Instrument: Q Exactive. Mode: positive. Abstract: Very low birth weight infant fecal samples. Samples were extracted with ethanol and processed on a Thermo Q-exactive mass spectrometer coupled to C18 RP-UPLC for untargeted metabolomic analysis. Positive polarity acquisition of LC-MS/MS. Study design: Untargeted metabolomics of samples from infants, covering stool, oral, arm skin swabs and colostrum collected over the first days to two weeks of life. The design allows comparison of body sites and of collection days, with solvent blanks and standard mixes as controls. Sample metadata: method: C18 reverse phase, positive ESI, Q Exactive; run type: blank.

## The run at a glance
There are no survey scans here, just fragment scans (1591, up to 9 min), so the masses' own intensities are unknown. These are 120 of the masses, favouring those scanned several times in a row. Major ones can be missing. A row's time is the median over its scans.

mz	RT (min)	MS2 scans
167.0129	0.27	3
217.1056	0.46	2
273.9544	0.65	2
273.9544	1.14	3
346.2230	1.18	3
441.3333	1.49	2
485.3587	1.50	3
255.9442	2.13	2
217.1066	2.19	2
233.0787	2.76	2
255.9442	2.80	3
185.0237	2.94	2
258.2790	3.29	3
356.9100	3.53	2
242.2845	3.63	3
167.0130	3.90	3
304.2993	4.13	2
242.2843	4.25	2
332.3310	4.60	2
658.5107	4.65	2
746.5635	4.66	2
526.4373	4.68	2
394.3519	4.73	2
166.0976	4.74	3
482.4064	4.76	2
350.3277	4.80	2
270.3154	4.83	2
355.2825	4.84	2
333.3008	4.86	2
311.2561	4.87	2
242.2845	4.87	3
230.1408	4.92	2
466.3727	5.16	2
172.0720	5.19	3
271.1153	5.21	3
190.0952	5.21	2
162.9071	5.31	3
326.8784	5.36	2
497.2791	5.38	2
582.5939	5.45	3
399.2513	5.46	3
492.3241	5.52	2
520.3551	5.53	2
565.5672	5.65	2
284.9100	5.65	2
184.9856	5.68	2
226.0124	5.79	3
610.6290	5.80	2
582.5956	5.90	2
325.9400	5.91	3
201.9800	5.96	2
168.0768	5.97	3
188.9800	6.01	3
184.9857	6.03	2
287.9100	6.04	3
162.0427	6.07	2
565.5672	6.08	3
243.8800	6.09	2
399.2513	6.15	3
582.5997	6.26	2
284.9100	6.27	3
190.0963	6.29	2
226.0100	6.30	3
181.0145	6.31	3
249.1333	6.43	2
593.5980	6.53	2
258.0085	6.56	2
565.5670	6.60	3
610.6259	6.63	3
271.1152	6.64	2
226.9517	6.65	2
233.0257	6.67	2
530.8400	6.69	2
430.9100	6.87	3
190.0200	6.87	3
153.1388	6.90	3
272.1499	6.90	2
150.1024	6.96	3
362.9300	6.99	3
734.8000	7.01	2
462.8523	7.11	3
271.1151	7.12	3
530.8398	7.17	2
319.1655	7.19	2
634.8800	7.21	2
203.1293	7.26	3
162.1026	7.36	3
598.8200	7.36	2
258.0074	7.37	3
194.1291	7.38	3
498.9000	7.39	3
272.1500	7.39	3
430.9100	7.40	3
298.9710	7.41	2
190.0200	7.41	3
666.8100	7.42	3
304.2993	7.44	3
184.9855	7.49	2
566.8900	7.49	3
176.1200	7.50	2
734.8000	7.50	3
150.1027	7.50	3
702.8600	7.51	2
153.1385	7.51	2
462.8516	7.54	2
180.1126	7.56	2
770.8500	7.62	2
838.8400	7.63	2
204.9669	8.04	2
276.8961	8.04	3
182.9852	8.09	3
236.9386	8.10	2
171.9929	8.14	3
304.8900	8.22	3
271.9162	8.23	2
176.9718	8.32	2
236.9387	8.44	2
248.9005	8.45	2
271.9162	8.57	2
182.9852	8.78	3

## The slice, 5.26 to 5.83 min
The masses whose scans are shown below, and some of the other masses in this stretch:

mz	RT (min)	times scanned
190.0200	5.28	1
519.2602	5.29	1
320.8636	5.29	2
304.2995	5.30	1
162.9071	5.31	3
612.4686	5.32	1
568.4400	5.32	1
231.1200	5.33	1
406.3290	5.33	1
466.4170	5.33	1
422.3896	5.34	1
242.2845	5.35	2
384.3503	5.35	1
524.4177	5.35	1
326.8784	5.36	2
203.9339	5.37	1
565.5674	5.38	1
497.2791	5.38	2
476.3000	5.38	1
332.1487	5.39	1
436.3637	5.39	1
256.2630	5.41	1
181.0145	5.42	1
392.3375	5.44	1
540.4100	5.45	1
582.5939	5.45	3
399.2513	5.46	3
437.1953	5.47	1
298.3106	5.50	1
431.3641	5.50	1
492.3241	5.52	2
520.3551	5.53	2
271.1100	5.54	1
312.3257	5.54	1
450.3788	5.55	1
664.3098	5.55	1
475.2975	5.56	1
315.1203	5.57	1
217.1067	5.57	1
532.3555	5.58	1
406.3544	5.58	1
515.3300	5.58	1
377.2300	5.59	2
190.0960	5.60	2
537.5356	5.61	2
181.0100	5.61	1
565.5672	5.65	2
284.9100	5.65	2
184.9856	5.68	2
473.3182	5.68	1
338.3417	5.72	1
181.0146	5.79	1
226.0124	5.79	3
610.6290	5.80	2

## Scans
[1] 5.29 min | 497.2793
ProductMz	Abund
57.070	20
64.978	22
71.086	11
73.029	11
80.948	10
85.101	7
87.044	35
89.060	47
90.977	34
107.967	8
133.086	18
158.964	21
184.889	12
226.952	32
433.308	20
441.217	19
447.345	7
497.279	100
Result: Tentative composition C28H43NaO4P+. Another ion of the same compound would help confirm this.

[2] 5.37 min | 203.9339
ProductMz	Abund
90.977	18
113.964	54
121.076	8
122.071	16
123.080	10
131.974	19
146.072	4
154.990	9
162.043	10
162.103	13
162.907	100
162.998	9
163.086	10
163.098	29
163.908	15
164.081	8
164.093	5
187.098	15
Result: Reads as inorganic or metal-containing ion. A better scan would help confirm this. (p = 0.78)

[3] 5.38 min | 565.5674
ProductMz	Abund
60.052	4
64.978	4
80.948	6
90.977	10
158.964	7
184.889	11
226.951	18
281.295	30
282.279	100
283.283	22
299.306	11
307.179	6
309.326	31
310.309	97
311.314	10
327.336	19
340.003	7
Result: [M+H]+ of C36H72N2O2; probably N-[2-(hexadecanoylamino)ethyl]octadecanamide, CCCCCCCCCCCCCCCCCC(=O)NCCNC(=O)CCCCCCCCCCCCCCC or a near isomer. A better scan would help confirm this. (p = 0.73).
Peak formulas, by exact mass: 327.336: C20H43N2O+; 309.326: C20H41N2+; 299.306: C18H39N2O+; 282.279: C18H36NO+; 281.295: C18H37N2+

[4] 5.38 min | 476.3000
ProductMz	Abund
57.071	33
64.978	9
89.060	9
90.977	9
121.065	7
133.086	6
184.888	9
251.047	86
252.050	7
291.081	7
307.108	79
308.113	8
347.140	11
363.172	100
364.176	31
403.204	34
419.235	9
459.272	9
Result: C28H44O4P+; most likely C28H43O4P as [M+H]+. No structure assigned. What was isolated is the M+1 isotope of that ion. (p = 0.86)

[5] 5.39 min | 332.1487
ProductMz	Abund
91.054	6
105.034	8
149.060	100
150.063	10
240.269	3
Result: [M+NH4]+ of C18H18O5; best candidate, uncertain: Diethylene glycol dibenzoate, O=C(OCCOCCOC(=O)c1ccccc1)c1ccccc1. (p = 0.70).
Chance of each structure for C18H18O5 [M+NH4]+: Diethylene glycol dibenzoate, O=C(OCCOCCOC(=O)c1ccccc1)c1ccccc1, p=0.70; other, p=0.30
Peak formulas, by exact mass: 149.060: C9H9O2+ (loss of C9H13NO3); 105.034: C7H5O+; 91.054: C7H7+

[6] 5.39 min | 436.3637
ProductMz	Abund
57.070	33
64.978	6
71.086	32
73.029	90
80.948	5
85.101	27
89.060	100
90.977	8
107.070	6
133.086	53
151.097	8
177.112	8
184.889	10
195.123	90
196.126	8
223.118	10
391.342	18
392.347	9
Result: C23H50NO6+; most likely C23H46O6 as [M+NH4]+. No structure assigned. (p = 0.90). Class: Carboxylic acids and derivatives.
Chance of each structure for C23H46O6 [M+NH4]+: CCCCCCCCCCCCCCOCCOCCOCCOCCOC=O (in silico), p=0.21; other, p=0.79
Peak formulas, by exact mass: 391.342: C22H47O5+ (loss of CH3NO); 223.118: C9H19O6+; 195.123: C8H19O5+; 151.097: C6H15O4+; 107.070: C4H11O3+; 85.101: C6H13+; 73.029: C3H5O2+; 71.086: C5H11+; 57.070: C4H9+

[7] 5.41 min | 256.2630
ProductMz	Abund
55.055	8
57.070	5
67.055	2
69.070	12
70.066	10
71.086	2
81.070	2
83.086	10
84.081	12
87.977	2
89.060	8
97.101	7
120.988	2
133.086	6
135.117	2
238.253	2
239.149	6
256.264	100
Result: Tentative composition C16H34NO+. (p = 0.79).
Peak formulas, by exact mass: 256.264: precursor; 238.253: C16H32N+ (loss of H2O); 135.117: C10H15+; 97.101: C7H13+ (loss of C9H21NO); 84.081: C5H10N+ (loss of C11H24O); 83.086: C6H11+ (loss of C10H23NO); 81.070: C6H9+; 71.086: C5H11+ (loss of C11H23NO); 70.066: C4H8N+ (loss of C12H26O); 69.070: C5H9+ (loss of C11H25NO); 67.055: C5H7+; 57.070: C4H9+ (loss of C12H25NO); 55.055: C4H7+

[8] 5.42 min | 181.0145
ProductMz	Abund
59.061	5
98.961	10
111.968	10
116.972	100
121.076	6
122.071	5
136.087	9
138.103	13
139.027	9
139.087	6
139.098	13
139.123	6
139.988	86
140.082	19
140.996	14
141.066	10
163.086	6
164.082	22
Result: Probably not a sample metabolite as such: nickel adduct ion, NiC6H9N3+. (p = 0.54)

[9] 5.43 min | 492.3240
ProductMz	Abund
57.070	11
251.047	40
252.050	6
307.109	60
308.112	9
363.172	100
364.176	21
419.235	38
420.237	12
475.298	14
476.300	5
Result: [M+NH4]+ of C28H43O4P; best candidate, uncertain: bis(2,4-ditert-butylphenyl) hydrogen phosphate, CC(C)(C)c1ccc(OP(=O)(O)Oc2ccc(C(C)(C)C)cc2C(C)(C)C)c(C(C)(C)C)c1. (p = 0.64).
Chance of each structure for C28H43O4P [M+NH4]+: bis(2,4-ditert-butylphenyl) hydrogen phosphate, CC(C)(C)c1ccc(OP(=O)(O)Oc2ccc(C(C)(C)C)cc2C(C)(C)C)c(C(C)(C)C)c1, p=0.64; bis(2,6-ditert-butylphenyl) hydrogen phosphate, CC(C)(C)c1cccc(C(C)(C)C)c1OP(=O)(O)Oc1c(C(C)(C)C)cccc1C(C)(C)C, p=0.04; bis(3,5-ditert-butylphenyl) hydrogen phosphate, CC(C)(C)c1cc(OP(=O)(O)Oc2cc(C(C)(C)C)cc(C(C)(C)C)c2)cc(C(C)(C)C)c1, p=0.03; other, p=0.29
Peak formulas, by exact mass: 475.298: C28H44O4P+ (loss of NH3); 419.235: C24H36O4P+ (loss of C4H11N); 363.172: C20H28O4P+ (loss of C8H19N); 307.109: C16H20O4P+ (loss of C12H27N); 251.047: C12H12O4P+; 57.070: C4H9+

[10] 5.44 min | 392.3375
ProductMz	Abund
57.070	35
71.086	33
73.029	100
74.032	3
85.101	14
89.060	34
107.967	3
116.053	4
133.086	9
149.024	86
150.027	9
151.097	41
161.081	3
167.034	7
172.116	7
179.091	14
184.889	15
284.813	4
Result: C21H46NO5+; most likely C21H42O5 as [M+NH4]+. No structure assigned. (p = 0.78).
Chance of each structure for C21H42O5 [M+NH4]+: CCCCCCCCCCCCCCOCCOCCOCCOC=O (in silico), p=0.19; other, p=0.81
Peak formulas, by exact mass: 179.091: C7H15O5+; 151.097: C6H15O4+; 85.101: C6H13+; 73.029: C3H5O2+; 71.086: C5H11+; 57.070: C4H9+

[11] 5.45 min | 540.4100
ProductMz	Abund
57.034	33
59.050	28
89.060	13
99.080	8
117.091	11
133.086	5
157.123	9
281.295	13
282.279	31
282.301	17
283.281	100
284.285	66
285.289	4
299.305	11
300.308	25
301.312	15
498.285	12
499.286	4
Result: Small ions: 157.123 C9H17O2+, 117.091 C6H13O2+, 89.060 C4H9O2+, 59.050 C3H7O+, 57.034 C3H5O+.

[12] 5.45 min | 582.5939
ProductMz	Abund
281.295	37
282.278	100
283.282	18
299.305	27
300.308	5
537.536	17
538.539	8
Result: Tentatively N-[2-(hexadecanoylamino)ethyl]octadecanamide, CCCCCCCCCCCCCCCCCC(=O)NCCNC(=O)CCCCCCCCCCCCCCC or a related isomer (C36H72N2O2, [M+NH4]+). (p = 0.50).
Peak formulas, by exact mass: 537.536: C34H69N2O2+ (loss of C2H7N); 299.305: C18H39N2O+; 282.278: C18H36NO+; 281.295: C18H37N2+

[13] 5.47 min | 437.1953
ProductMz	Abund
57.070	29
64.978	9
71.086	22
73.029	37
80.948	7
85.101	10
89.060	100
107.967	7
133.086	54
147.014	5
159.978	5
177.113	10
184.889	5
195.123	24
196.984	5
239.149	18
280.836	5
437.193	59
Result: Tentative formulas, best first: C26H29O6+ 0.64; C18H33N2O8S+ 0.09. Under C26H29O6+: assigned product ions: 195.123 C8H19O5+, 85.101 C6H13+, 73.029 C3H5O2+, 71.086 C5H11+, 57.070 C4H9+.

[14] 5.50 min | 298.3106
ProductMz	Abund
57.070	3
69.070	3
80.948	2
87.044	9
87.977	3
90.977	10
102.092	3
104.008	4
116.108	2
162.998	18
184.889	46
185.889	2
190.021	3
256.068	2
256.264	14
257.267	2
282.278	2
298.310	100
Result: Tentative composition C19H40NO+. The call may need more than this one scan.

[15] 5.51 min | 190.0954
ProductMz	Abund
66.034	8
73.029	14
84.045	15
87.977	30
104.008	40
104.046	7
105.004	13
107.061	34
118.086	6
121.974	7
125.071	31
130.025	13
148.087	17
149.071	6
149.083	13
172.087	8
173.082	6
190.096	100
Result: Small ions: 118.086 C5H12NO2+, 107.061 C6H7N2+, 84.045 C4H6NO+, 66.034 C4H4N+. Often a marker: 84.045 (glutamate or glutamine fragment); isomers are possible.

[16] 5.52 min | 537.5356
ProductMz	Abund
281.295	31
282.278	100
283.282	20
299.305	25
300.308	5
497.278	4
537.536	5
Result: Tentatively N-[2-(hexadecanoylamino)ethyl]hexadecanamide, CCCCCCCCCCCCCCCC(=O)NCCNC(=O)CCCCCCCCCCCCCCC or a related isomer (C34H68N2O2, [M+H]+). (p = 0.68).
Peak formulas, by exact mass: 537.536: precursor; 299.305: C18H39N2O+; 282.278: C18H36NO+; 281.295: C18H37N2+

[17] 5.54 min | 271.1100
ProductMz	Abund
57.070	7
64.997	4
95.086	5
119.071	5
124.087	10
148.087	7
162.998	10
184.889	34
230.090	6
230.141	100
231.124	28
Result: Small ions: 57.070 C4H9+.

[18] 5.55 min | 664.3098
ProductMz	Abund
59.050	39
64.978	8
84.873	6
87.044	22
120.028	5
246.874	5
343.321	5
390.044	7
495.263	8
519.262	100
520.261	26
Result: Small ions: 87.044 C4H7O2+, 59.050 C3H7O+. Tentative formulas, best first: C35H47NNaO10+ 0.13.

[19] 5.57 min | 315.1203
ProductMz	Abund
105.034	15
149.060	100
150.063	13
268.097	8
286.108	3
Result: Unknown.

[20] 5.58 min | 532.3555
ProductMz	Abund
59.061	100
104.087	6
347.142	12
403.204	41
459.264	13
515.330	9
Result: Tentative composition C31H51NO4P+. Another ion of the same compound would help confirm this. Some main peaks are unassigned, so the spectrum may be mixed.

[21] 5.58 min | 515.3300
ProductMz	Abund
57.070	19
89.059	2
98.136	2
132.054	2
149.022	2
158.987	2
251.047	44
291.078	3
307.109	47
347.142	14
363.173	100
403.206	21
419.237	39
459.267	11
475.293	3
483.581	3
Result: C31H48O4P+; most likely C31H47O4P as [M+H]+. No structure assigned. (p = 0.79).
Chance of each structure for C31H47O4P [M+H]+: C=C(C)OP(=O)(Oc1ccc(C(C)(C)C)cc1C(C)(C)C)Oc1ccc(C(C)(C)C)cc1C(C)(C)C (in silico), p=0.15; CC=COP(=O)(Oc1ccc(C(C)(C)C)cc1C(C)(C)C)Oc1ccc(C(C)(C)C)cc1C(C)(C)C (in silico), p=0.03; other, p=0.82
Peak formulas, by exact mass: 459.267: C27H40O4P+ (loss of C4H8); 419.237: C24H36O4P+ (loss of C7H12); 403.206: C23H32O4P+ (loss of C8H16); 363.173: C20H28O4P+ (loss of C11H20); 347.142: C19H24O4P+ (loss of C12H24); 307.109: C16H20O4P+; 251.047: C12H12O4P+; 57.070: C4H9+

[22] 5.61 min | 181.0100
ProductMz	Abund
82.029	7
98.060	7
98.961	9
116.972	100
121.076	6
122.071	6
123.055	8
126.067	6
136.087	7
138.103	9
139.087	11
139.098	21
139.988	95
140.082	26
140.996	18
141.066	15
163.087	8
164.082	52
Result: Unassigned.

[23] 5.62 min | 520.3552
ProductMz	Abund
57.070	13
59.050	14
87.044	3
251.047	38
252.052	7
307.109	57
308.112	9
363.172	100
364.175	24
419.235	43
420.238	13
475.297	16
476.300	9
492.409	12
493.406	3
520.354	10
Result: [M+NH4]+ of C30H47O4P; best candidate, uncertain: bis(2,4-ditert-butylphenyl) ethyl phosphate, CCOP(=O)(Oc1ccc(C(C)(C)C)cc1C(C)(C)C)Oc1ccc(C(C)(C)C)cc1C(C)(C)C. (p = 0.66).
Chance of each structure for C30H47O4P [M+NH4]+: bis(2,4-ditert-butylphenyl) ethyl phosphate, CCOP(=O)(Oc1ccc(C(C)(C)C)cc1C(C)(C)C)Oc1ccc(C(C)(C)C)cc1C(C)(C)C, p=0.66; other, p=0.34
Peak formulas, by exact mass: 520.354: precursor; 475.297: C28H44O4P+ (loss of C2H7N); 419.235: C24H36O4P+ (loss of C6H15N); 363.172: C20H28O4P+ (loss of C10H23N); 307.109: C16H20O4P+; 251.047: C12H12O4P+; 59.050: C3H7O+; 57.070: C4H9+

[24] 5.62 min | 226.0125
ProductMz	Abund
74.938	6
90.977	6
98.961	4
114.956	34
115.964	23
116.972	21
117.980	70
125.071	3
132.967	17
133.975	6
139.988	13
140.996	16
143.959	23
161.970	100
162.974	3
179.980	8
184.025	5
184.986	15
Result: Reads as inorganic or metal-containing ion. (p = 0.80)

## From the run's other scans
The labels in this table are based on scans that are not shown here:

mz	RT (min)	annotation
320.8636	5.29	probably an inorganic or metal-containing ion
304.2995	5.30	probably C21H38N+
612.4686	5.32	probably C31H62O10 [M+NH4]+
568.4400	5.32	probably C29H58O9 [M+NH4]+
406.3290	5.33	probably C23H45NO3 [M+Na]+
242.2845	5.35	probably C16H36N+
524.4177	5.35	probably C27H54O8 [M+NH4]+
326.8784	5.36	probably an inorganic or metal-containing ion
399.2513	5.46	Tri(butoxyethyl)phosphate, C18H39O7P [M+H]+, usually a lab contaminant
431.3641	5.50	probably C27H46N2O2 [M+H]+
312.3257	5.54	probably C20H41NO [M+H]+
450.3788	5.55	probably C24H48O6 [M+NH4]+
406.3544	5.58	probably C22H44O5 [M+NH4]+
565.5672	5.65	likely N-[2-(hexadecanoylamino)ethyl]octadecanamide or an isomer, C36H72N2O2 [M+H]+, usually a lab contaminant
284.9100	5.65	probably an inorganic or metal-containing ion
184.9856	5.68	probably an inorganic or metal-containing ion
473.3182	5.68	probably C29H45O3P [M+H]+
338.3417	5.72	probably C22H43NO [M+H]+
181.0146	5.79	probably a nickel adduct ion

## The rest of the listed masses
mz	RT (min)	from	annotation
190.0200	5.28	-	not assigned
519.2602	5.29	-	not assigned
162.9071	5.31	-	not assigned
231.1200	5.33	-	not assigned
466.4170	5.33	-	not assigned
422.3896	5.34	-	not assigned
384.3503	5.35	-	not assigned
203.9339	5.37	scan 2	probably an inorganic or metal-containing ion
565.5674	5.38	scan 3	likely N-[2-(hexadecanoylamino)ethyl]octadecanamide or an isomer, C36H72N2O2 [M+H]+, usually a lab contaminant
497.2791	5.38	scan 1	tentatively C28H43NaO4P+
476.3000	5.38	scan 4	perhaps an isotope peak of C28H44O4P+
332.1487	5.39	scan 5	tentatively Diethylene glycol dibenzoate, C18H18O5 [M+NH4]+, usually a lab contaminant
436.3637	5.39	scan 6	probably C23H46O6 [M+NH4]+
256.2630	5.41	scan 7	tentatively C16H34NO+
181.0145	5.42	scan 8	probably a nickel adduct ion
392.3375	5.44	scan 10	probably C21H42O5 [M+NH4]+
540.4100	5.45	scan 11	not assigned
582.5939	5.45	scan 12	tentatively N-[2-(hexadecanoylamino)ethyl]octadecanamide or an isomer, C36H72N2O2 [M+NH4]+, usually a lab contaminant
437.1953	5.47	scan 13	not assigned
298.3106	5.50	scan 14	tentatively C19H40NO+
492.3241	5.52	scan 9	tentatively bis(2,4-ditert-butylphenyl) hydrogen phosphate, C28H43O4P [M+NH4]+, usually a lab contaminant
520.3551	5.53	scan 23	tentatively bis(2,4-ditert-butylphenyl) ethyl phosphate, C30H47O4P [M+NH4]+, usually a lab contaminant
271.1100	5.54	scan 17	not assigned
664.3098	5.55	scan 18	not assigned
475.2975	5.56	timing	probably [M+H]+ of the molecule that gives 492.3241 (C28H43O4P), usually a lab contaminant
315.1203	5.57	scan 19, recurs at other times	not assigned (perhaps background, or a peak's tail)
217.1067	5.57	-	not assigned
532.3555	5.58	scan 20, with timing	probably [M+NH4]+ of the molecule that gives 515.3300 (C31H47O4P)
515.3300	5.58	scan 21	probably C31H47O4P [M+H]+
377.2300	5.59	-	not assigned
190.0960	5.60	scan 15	not assigned
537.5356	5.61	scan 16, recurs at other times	tentatively N-[2-(hexadecanoylamino)ethyl]hexadecanamide or an isomer, C34H68N2O2 [M+H]+, usually a lab contaminant (perhaps background, or a peak's tail)
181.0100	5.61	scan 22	not assigned
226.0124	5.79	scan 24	probably an inorganic or metal-containing ion
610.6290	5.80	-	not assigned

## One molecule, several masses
- At 5.52 min, 2 masses probably come from one molecule, tentatively bis(2,4-ditert-butylphenyl) hydrogen phosphate (C28H43O4P), usually a lab contaminant: 492.3241 [M+NH4]+ and 475.2975 [M+H]+.
- At 5.58 min, 2 masses probably come from one molecule, C31H47O4P: 515.3300 [M+H]+ and 532.3555 [M+NH4]+.